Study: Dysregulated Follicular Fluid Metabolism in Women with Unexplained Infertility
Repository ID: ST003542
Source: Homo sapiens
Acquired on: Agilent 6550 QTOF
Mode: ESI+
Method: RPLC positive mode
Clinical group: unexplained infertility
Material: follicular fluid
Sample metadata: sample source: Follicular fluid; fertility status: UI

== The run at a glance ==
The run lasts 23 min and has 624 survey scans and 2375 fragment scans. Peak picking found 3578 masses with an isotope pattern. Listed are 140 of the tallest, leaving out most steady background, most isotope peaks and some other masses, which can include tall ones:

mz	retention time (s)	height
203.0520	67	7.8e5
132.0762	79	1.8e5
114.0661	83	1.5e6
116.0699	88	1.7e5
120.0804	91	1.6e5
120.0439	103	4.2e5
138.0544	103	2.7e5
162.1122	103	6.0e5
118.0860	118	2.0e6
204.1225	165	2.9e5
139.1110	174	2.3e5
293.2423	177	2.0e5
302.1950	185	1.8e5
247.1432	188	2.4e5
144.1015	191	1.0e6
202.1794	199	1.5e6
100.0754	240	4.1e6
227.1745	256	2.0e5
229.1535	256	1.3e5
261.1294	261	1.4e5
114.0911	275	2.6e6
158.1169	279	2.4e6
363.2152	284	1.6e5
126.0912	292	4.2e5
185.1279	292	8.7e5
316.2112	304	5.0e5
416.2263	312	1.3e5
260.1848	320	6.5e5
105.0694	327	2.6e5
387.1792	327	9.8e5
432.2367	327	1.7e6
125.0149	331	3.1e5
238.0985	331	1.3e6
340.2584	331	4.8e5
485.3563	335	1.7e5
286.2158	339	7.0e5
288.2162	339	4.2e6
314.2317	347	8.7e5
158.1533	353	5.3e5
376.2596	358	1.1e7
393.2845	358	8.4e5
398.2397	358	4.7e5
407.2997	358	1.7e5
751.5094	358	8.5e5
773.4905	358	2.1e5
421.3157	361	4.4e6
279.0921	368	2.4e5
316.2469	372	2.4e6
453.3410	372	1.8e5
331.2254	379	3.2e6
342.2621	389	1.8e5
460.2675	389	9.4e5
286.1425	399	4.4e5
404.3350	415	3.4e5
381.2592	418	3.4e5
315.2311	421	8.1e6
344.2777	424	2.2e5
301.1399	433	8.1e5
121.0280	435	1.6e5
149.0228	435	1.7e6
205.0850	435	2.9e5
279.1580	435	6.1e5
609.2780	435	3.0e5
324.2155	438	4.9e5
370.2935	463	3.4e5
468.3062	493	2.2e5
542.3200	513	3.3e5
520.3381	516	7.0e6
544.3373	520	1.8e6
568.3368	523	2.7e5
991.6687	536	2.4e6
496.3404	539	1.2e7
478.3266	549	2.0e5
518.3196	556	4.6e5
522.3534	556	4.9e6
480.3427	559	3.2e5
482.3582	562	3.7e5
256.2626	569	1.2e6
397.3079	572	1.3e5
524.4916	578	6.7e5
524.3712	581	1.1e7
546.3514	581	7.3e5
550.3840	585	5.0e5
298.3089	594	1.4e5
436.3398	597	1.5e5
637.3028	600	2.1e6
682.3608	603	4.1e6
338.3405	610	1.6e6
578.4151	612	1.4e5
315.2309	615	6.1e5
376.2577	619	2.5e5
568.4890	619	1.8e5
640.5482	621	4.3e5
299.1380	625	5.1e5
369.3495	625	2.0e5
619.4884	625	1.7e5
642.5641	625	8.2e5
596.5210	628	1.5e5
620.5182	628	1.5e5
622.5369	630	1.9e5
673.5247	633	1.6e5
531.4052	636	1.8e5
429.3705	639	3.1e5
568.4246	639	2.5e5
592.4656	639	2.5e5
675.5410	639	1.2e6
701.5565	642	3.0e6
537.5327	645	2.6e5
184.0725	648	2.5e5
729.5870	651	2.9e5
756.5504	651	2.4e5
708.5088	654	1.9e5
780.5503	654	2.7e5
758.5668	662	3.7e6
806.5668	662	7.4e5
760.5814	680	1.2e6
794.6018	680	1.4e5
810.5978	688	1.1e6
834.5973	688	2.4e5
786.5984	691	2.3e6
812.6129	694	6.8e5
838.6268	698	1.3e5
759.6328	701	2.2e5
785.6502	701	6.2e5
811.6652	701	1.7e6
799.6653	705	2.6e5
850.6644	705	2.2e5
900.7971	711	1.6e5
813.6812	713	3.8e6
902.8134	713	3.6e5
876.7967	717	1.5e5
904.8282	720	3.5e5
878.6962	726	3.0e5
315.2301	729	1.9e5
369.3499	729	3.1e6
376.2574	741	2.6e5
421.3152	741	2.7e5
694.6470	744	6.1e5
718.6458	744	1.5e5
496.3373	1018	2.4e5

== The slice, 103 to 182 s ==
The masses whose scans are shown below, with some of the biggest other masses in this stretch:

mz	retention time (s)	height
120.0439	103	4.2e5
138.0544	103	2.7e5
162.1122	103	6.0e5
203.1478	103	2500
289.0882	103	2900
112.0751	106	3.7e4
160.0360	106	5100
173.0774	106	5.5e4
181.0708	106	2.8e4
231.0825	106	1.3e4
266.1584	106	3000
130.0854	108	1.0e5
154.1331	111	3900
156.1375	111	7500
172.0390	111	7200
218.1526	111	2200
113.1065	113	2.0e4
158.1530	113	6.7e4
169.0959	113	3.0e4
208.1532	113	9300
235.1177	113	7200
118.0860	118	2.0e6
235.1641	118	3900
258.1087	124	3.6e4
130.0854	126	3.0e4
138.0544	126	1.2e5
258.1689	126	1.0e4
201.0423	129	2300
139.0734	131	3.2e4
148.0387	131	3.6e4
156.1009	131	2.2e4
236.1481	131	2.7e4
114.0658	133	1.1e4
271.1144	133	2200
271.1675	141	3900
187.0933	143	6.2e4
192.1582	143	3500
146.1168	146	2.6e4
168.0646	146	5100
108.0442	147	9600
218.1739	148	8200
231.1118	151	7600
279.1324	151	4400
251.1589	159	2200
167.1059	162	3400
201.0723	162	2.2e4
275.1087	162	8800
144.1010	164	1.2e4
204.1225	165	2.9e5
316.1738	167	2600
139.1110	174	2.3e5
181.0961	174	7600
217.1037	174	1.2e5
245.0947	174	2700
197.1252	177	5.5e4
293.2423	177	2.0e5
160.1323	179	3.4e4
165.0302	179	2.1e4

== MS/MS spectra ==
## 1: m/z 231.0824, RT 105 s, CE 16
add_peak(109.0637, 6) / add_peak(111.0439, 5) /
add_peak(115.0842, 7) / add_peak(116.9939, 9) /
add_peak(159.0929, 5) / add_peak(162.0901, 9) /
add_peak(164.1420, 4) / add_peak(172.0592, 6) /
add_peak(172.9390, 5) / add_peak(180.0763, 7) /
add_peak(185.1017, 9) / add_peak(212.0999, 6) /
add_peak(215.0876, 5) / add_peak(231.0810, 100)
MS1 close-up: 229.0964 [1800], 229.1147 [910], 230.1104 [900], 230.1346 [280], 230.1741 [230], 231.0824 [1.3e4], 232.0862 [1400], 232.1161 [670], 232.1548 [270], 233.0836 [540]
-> Formula: undetermined. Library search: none.

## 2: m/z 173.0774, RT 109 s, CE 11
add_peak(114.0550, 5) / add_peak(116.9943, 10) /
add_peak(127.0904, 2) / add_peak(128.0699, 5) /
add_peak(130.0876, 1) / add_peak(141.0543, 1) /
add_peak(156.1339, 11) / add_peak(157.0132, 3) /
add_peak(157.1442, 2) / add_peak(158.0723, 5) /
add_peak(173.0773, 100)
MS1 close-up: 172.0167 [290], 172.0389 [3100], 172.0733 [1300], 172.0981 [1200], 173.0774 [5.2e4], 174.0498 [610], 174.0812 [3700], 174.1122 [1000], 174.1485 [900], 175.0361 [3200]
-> Fragments with one fitting formula: 128.0699 C6H10NO2+. Formula: undetermined. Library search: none.

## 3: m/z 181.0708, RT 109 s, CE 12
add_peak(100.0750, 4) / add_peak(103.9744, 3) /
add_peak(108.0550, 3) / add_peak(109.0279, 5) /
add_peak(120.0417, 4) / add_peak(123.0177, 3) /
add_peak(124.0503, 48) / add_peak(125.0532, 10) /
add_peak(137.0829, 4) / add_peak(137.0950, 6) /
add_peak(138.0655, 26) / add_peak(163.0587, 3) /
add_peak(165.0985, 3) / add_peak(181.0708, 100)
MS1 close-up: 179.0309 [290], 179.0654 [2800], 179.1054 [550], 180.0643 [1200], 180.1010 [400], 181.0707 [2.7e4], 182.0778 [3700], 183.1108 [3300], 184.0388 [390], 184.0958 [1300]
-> Ion C7H9N4O2+, likely [M+H]+ of C7H8N4O2; structure open. (p = 0.90).
Peak formulas, by exact mass: 108.0550: C5H6N3+ | 123.0177: C5H3N2O2+ | 124.0503: C5H6N3O+ | 138.0655: C6H8N3O+ | 181.0708: C7H9N4O2+ precursor
Candidates for C7H8N4O2 [M+H]+, with the chance of each: Paraxanthine, Cn1c(O)nc2ncn(C)c2c1=O (34%) | Theophylline, Cn1c(=O)c2[nH]cnc2n(C)c1=O (13%) | Cn1c2ncnc-2c(O)n(C)c1=O (12%) | other (41%)

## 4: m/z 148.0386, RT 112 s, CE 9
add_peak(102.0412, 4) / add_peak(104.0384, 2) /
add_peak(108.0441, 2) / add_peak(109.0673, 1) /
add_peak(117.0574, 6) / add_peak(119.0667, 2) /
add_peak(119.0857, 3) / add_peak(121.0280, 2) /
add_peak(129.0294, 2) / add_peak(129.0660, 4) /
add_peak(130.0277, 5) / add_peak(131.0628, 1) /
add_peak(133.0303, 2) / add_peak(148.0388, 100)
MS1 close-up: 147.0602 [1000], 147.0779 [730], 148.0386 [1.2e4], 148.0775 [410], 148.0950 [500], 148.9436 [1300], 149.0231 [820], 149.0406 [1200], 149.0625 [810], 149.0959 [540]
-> Best ion formula, uncertain: C8H6NO2+.

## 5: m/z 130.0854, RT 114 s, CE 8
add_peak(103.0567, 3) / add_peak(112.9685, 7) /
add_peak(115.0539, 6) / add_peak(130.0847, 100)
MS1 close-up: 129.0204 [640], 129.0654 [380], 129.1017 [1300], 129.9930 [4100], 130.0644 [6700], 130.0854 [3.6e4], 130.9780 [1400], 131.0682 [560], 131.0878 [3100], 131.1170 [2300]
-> Ion formula C6H12NO2+; adduct and structure open.

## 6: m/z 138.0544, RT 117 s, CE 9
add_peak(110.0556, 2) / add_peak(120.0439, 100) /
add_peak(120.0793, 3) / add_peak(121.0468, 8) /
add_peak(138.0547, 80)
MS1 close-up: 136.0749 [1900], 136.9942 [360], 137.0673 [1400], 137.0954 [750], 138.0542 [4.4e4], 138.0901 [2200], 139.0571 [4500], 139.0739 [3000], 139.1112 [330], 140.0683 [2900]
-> Ion formula C7H8NO2+; adduct and structure open. (p = 1.00).
Peak formulas, by exact mass: 120.0439: C7H6NO+ | 138.0547: C7H8NO2+ precursor

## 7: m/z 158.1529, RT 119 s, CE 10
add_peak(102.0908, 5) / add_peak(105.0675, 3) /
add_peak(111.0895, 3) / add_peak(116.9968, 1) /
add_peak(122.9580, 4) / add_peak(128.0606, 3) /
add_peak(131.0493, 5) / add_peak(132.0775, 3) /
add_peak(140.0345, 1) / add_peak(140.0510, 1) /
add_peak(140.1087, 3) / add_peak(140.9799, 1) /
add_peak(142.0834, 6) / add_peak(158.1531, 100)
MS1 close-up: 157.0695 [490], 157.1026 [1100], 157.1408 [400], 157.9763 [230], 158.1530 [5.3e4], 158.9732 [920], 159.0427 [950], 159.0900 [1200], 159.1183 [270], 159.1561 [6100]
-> Best ion formula, uncertain: C9H20NO+. A better scan would help confirm this.

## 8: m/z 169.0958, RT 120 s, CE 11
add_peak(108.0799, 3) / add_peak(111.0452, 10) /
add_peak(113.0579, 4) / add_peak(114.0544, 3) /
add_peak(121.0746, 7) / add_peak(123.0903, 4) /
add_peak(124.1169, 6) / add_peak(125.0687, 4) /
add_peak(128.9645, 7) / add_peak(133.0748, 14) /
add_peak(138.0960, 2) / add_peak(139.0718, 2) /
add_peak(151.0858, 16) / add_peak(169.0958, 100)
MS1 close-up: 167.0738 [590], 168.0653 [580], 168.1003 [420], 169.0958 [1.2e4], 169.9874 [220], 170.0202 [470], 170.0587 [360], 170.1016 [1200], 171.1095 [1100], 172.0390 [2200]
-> Ion formula C8H13N2O2+; adduct and structure open. (p = 0.95).
Peak formulas, by exact mass: 108.0799: C7H10N+ | 114.0544: C5H8NO2+ | 121.0746: C7H9N2+ | 123.0903: C7H11N2+ | 133.0748: C8H9N2+ | 151.0858: C8H11N2O+ | 169.0958: C8H13N2O2+ precursor
Candidates for C8H12N2O2 [M+H]+, with the chance of each: Cc1ncc(CO)nc1C(C)O (in silico) (4%) | Cc1cnc(CCO)c(CO)n1 (in silico) (4%) | Cc1cnc(CC(O)CO)cn1 (in silico) (3%) | other (89%)

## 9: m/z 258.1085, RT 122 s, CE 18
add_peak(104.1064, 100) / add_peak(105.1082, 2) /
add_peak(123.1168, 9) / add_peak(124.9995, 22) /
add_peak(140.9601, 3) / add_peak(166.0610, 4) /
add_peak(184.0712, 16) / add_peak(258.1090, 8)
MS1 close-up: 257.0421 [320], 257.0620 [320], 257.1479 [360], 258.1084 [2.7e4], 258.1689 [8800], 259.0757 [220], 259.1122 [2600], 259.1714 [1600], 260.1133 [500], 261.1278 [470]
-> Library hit: Glycero-3-phosphocholine; C8H20NO6P; [M+H]+; C[N+](C)(C)CCOP(=O)([O-])OCC(O)CO.
Peak formulas, by exact mass: 104.1064: C5H14NO+ choline | 124.9995: C2H6O4P+ | 166.0610: C5H13NO3P+ | 258.1090: C8H21NO6P+ precursor

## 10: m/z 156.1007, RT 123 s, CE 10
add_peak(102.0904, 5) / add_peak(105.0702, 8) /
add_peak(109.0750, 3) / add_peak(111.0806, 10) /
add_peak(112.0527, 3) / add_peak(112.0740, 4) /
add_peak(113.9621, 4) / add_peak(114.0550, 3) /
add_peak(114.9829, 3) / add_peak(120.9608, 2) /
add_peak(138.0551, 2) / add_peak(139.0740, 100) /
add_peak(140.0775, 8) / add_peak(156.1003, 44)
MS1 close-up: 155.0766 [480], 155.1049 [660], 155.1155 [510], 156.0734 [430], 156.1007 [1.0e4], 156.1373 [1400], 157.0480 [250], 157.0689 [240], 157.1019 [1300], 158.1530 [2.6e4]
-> Best ion formula, uncertain: C8H14NO2+. (p = 0.81).
Peak formulas, by exact mass: 102.0904: C5H12NO+ | 111.0806: C7H11O+ | 139.0740: C8H11O2+ | 156.1003: C8H14NO2+ precursor

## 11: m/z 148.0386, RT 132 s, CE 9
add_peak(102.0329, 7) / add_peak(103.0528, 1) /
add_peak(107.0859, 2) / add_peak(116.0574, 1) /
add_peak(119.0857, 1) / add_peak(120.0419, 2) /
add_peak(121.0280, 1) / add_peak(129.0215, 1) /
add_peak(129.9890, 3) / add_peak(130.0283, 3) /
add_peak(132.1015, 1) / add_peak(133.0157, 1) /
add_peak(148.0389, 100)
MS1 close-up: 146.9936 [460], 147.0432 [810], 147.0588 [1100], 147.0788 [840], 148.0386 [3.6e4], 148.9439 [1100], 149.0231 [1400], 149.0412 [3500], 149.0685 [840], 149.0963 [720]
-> Ion C8H6NO2+, likely [M+H]+ of C8H5NO2; structure open. (p = 0.93).
Peak formulas, by exact mass: 102.0329: C7H4N+ | 121.0280: C7H5O2+ | 148.0389: C8H6NO2+ precursor
Candidates for C8H5NO2 [M+H]+, with the chance of each: Phthalimide, O=C1N=C(O)c2ccccc21 (38%) | Indole-5,6-quinone, O=C1C=c2cc[nH]c2=CC1=O (12%) | other (50%)

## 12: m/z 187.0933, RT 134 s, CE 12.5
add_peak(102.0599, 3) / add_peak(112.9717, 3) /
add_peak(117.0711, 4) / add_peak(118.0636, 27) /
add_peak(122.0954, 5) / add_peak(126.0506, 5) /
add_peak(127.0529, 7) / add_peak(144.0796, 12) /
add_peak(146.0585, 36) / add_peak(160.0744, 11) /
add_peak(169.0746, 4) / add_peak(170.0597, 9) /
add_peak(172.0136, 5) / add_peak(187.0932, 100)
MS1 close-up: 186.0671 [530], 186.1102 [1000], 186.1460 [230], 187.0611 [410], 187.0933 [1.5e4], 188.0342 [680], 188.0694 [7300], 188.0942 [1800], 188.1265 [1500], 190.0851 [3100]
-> Fragments with one fitting formula: 122.0954 C8H12N+. Formula: undetermined. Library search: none.

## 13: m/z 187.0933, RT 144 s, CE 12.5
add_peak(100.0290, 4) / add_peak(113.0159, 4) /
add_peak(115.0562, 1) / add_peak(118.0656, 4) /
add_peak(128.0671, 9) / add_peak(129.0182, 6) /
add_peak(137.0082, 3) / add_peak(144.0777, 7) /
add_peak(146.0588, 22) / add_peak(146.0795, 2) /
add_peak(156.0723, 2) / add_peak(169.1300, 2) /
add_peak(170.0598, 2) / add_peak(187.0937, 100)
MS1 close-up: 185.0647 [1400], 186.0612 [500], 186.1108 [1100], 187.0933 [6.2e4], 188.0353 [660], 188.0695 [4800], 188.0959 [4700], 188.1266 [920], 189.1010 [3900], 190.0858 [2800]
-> Fragments with one fitting formula: 146.0795 C6H12NO3+. Formula: undetermined. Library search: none.

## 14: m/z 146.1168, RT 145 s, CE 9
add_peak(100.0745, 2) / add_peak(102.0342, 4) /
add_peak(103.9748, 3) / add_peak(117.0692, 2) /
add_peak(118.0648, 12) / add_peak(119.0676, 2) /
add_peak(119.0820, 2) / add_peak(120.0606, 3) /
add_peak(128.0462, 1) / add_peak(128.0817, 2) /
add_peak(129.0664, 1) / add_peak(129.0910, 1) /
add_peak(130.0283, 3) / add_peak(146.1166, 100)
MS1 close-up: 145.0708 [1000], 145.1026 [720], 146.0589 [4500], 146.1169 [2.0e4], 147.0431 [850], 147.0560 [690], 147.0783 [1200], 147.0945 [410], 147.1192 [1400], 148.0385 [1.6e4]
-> Best ion formula, uncertain: C7H16NO2+.

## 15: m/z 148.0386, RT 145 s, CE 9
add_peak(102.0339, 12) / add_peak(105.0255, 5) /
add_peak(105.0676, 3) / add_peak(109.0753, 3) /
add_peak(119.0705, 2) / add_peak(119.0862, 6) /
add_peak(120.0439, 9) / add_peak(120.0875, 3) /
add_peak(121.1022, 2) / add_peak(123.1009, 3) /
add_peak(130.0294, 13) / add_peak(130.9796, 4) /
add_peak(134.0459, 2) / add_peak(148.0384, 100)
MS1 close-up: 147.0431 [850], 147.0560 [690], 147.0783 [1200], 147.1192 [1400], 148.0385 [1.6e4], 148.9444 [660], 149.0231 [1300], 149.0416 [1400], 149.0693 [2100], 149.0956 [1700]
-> Ion C8H6NO2+, likely [M+H]+ of C8H5NO2; structure open.

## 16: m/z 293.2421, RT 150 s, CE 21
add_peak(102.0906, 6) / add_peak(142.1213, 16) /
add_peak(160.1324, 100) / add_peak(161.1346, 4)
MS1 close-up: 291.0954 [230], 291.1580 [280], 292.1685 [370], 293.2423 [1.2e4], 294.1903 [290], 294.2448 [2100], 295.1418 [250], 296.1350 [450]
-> [M+H]+ of C14H32N2O4; best candidate, uncertain: Edetol, CC(O)CN(CCN(CC(C)O)CC(C)O)CC(C)O. (p = 0.53). Class: Organonitrogen compounds.
Peak formulas, by exact mass: 102.0906: C5H12NO+ | 142.1213: C8H16NO+ | 160.1324: C8H18NO2+
Candidates for C14H32N2O4 [M+H]+, with the chance of each: Edetol, CC(O)CN(CCN(CC(C)O)CC(C)O)CC(C)O (53%) | other (47%)

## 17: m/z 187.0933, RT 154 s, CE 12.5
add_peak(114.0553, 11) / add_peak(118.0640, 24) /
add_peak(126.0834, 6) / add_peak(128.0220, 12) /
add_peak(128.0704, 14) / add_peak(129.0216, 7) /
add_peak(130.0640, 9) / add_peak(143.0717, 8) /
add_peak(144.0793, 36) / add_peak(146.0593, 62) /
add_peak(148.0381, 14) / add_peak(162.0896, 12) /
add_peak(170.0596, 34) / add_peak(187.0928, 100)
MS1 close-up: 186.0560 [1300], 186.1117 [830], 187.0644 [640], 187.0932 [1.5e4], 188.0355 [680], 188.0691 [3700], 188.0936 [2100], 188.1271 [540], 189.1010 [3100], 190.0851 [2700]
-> Fragments with one fitting formula: 128.0704 C6H10NO2+, 118.0640 C8H8N+. Formula: undetermined. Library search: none.

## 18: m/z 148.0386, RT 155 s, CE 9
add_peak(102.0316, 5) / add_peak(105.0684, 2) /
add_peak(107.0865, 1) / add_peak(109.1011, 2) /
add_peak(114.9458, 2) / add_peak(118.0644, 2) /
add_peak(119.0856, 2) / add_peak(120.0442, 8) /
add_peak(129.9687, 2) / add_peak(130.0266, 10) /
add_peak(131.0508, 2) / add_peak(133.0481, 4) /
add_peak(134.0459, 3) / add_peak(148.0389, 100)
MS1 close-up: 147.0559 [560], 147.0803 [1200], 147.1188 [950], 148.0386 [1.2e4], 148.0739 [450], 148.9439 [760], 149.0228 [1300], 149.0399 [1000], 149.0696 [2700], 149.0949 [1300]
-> Ion C8H6NO2+, likely [M+H]+ of C8H5NO2; structure open.

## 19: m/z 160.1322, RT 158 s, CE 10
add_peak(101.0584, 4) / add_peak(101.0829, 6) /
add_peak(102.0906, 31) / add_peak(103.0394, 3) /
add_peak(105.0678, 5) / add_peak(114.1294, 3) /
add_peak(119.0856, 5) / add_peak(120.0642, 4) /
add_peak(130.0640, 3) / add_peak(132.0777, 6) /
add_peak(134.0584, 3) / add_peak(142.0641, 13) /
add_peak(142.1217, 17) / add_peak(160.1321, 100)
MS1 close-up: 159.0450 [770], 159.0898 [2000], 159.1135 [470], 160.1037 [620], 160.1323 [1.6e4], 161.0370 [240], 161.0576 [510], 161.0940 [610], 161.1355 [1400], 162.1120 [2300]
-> Appears at about the same time as scan 16, which has this ion among its fragments, so it may be a piece formed before the scan. Going by this scan only: Ion formula C8H18NO2+; adduct and structure open. Possibly formed in the source. (p = 0.98).
Peak formulas, by exact mass: 101.0584: C5H9O2+ | 102.0906: C5H12NO+ | 142.1217: C8H16NO+ | 160.1321: C8H18NO2+ precursor

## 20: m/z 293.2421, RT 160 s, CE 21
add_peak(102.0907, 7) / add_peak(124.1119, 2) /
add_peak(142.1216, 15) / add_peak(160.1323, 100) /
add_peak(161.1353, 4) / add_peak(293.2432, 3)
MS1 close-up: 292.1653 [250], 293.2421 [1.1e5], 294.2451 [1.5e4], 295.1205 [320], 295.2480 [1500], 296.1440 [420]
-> [M+H]+ of C14H32N2O4; best candidate, uncertain: Edetol, CC(O)CN(CCN(CC(C)O)CC(C)O)CC(C)O. (p = 0.53).
Peak formulas, by exact mass: 102.0907: C5H12NO+ | 142.1216: C8H16NO+ | 160.1323: C8H18NO2+ | 293.2432: C14H33N2O4+ precursor
Candidates for C14H32N2O4 [M+H]+, with the chance of each: Edetol, CC(O)CN(CCN(CC(C)O)CC(C)O)CC(C)O (53%) | other (47%)

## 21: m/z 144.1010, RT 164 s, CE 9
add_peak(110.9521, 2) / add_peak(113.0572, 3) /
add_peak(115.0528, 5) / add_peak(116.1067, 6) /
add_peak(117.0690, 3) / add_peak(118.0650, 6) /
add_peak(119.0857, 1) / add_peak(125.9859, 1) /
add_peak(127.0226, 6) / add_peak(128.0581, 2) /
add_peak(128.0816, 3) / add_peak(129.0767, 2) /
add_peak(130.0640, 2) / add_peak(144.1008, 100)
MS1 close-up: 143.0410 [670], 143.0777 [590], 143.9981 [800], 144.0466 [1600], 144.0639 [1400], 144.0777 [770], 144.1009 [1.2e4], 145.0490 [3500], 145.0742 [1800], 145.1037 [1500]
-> Best ion formula, uncertain: C7H14NO2+.

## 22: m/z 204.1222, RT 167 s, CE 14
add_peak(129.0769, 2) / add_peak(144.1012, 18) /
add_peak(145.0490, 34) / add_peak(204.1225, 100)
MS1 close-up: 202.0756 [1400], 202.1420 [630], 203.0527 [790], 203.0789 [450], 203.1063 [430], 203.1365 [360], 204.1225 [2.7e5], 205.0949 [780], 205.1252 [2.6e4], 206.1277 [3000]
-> Ion formula C9H18NO4+; adduct and structure open. (p = 0.98).
Peak formulas, by exact mass: 144.1012: C7H14NO2+ | 145.0490: C6H9O4+ | 204.1225: C9H18NO4+ precursor

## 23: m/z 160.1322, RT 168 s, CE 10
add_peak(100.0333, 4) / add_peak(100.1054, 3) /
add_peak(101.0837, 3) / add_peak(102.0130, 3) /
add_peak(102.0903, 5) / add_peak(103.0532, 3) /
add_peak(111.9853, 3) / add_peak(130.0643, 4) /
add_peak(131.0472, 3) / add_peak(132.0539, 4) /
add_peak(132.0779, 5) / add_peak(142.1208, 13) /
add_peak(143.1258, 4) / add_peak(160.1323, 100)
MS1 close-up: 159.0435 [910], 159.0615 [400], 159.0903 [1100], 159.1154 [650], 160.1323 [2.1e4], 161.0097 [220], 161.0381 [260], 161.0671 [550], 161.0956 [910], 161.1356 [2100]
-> This mass peaks at the same time as that of scan 16, whose fragments include this mass, so it may be a piece formed before the scan. Without that clue: Best ion formula, uncertain: C8H18NO2+. Possibly formed in the source.

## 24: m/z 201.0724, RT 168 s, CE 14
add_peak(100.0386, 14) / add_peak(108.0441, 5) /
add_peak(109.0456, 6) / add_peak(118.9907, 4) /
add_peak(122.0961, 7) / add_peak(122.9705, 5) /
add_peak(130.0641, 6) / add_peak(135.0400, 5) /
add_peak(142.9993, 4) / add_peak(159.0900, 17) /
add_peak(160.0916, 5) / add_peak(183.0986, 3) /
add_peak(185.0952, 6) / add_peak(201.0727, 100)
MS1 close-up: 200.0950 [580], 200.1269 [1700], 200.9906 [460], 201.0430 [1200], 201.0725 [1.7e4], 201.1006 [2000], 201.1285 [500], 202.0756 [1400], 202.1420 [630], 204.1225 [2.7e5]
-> Formula: undetermined. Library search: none.

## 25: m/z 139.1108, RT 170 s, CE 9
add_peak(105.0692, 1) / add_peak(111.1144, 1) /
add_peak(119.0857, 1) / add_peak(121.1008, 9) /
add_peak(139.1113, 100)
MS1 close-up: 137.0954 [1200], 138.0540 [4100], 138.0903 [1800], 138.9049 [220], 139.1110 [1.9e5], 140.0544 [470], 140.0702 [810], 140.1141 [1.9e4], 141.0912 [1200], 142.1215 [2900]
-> Ion C9H15O+, likely [M+H]+ of C9H14O; structure open. (p = 0.72).
Peak formulas, by exact mass: 105.0692: C8H9+ | 121.1008: C9H13+ | 139.1113: C9H15O+ precursor
Candidates for C9H14O [M+H]+, with the chance of each: Isophorone, CC1=CC(=O)CC(C)(C)C1 (15%) | other (85%)

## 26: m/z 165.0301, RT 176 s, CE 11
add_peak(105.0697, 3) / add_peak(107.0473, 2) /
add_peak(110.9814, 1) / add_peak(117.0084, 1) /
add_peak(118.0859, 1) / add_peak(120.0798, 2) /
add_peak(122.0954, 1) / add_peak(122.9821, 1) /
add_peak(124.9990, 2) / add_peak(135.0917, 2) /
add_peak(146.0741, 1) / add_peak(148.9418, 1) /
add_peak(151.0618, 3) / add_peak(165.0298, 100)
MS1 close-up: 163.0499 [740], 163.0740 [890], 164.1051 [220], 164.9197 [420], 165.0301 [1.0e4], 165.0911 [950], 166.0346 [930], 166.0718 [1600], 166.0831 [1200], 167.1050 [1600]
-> Formula: undetermined. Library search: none.

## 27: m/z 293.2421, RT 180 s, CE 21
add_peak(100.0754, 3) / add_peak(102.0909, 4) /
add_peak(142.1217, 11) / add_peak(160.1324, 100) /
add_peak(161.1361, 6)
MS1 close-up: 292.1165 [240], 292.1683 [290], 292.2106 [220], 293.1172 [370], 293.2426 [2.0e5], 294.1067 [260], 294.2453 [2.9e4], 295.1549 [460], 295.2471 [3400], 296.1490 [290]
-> [M+H]+ of C14H32N2O4; best candidate, uncertain: Edetol, CC(O)CN(CCN(CC(C)O)CC(C)O)CC(C)O. (p = 0.53). Class: Organonitrogen compounds.
Peak formulas, by exact mass: 102.0909: C5H12NO+ | 142.1217: C8H16NO+ | 160.1324: C8H18NO2+
Candidates for C14H32N2O4 [M+H]+, with the chance of each: Edetol, CC(O)CN(CCN(CC(C)O)CC(C)O)CC(C)O (53%) | other (47%)

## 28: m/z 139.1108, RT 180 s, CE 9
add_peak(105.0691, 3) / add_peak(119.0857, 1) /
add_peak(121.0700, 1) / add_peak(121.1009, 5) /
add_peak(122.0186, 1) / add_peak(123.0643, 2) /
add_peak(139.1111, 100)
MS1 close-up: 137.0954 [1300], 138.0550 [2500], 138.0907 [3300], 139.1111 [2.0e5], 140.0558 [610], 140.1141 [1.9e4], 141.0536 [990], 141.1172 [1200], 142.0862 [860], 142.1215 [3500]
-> Ion C9H15O+, likely [M+H]+ of C9H14O; structure open. A better scan would help confirm this. (p = 0.89).
Peak formulas, by exact mass: 105.0691: C8H9+ | 121.1009: C9H13+ | 139.1111: C9H15O+ precursor
Candidates for C9H14O [M+H]+, with the chance of each: CC(=O)C1CC=C(C)CC1 (11%) | other (89%)

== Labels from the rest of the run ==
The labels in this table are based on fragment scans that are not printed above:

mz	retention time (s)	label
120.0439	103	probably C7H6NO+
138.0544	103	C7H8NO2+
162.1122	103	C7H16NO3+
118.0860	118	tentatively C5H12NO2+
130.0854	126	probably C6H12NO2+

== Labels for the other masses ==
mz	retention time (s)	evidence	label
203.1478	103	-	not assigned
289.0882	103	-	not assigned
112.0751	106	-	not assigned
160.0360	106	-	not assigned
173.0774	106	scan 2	not assigned
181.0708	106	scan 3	probably C7H8N4O2 [M+H]+
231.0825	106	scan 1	not assigned
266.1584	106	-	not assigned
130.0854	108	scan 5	probably C6H12NO2+
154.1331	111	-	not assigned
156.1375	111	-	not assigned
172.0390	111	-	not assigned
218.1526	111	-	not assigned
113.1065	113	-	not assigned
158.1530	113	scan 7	tentatively C9H20NO+
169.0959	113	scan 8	C8H13N2O2+
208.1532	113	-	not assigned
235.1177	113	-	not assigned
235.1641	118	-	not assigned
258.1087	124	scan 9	putatively Glycero-3-phosphocholine, C8H20NO6P [M+H]+
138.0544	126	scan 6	C7H8NO2+
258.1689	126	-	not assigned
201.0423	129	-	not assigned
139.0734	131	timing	probably an in-source fragment of the molecule that gives 156.1009 (tentatively C8H14NO2+)
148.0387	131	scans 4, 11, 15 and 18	probably C8H5NO2 [M+H]+
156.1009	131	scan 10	tentatively C8H14NO2+
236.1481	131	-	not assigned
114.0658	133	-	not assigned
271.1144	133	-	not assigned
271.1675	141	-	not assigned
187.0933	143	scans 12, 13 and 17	not assigned
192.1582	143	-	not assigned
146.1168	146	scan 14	tentatively C7H16NO2+
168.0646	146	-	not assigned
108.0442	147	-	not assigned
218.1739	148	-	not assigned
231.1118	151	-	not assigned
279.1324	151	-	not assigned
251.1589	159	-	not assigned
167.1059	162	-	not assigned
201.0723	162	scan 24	not assigned
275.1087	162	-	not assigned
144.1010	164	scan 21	tentatively C7H14NO2+
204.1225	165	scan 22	C9H18NO4+
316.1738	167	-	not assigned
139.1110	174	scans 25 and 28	probably C9H14O [M+H]+
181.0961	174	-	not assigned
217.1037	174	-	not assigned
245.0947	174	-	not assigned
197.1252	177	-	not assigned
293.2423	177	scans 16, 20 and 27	tentatively Edetol, C14H32N2O4 [M+H]+, usually a lab contaminant
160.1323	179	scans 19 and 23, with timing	C8H18NO2+, probably an in-source fragment of the molecule that gives 293.2423 (tentatively Edetol), usually a lab contaminant
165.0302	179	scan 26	not assigned

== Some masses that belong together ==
- At 177 s, 2 masses probably come from one molecule, tentatively Edetol (C14H32N2O4), usually a lab contaminant: 293.2423 [M+H]+ and 160.1323 fragment.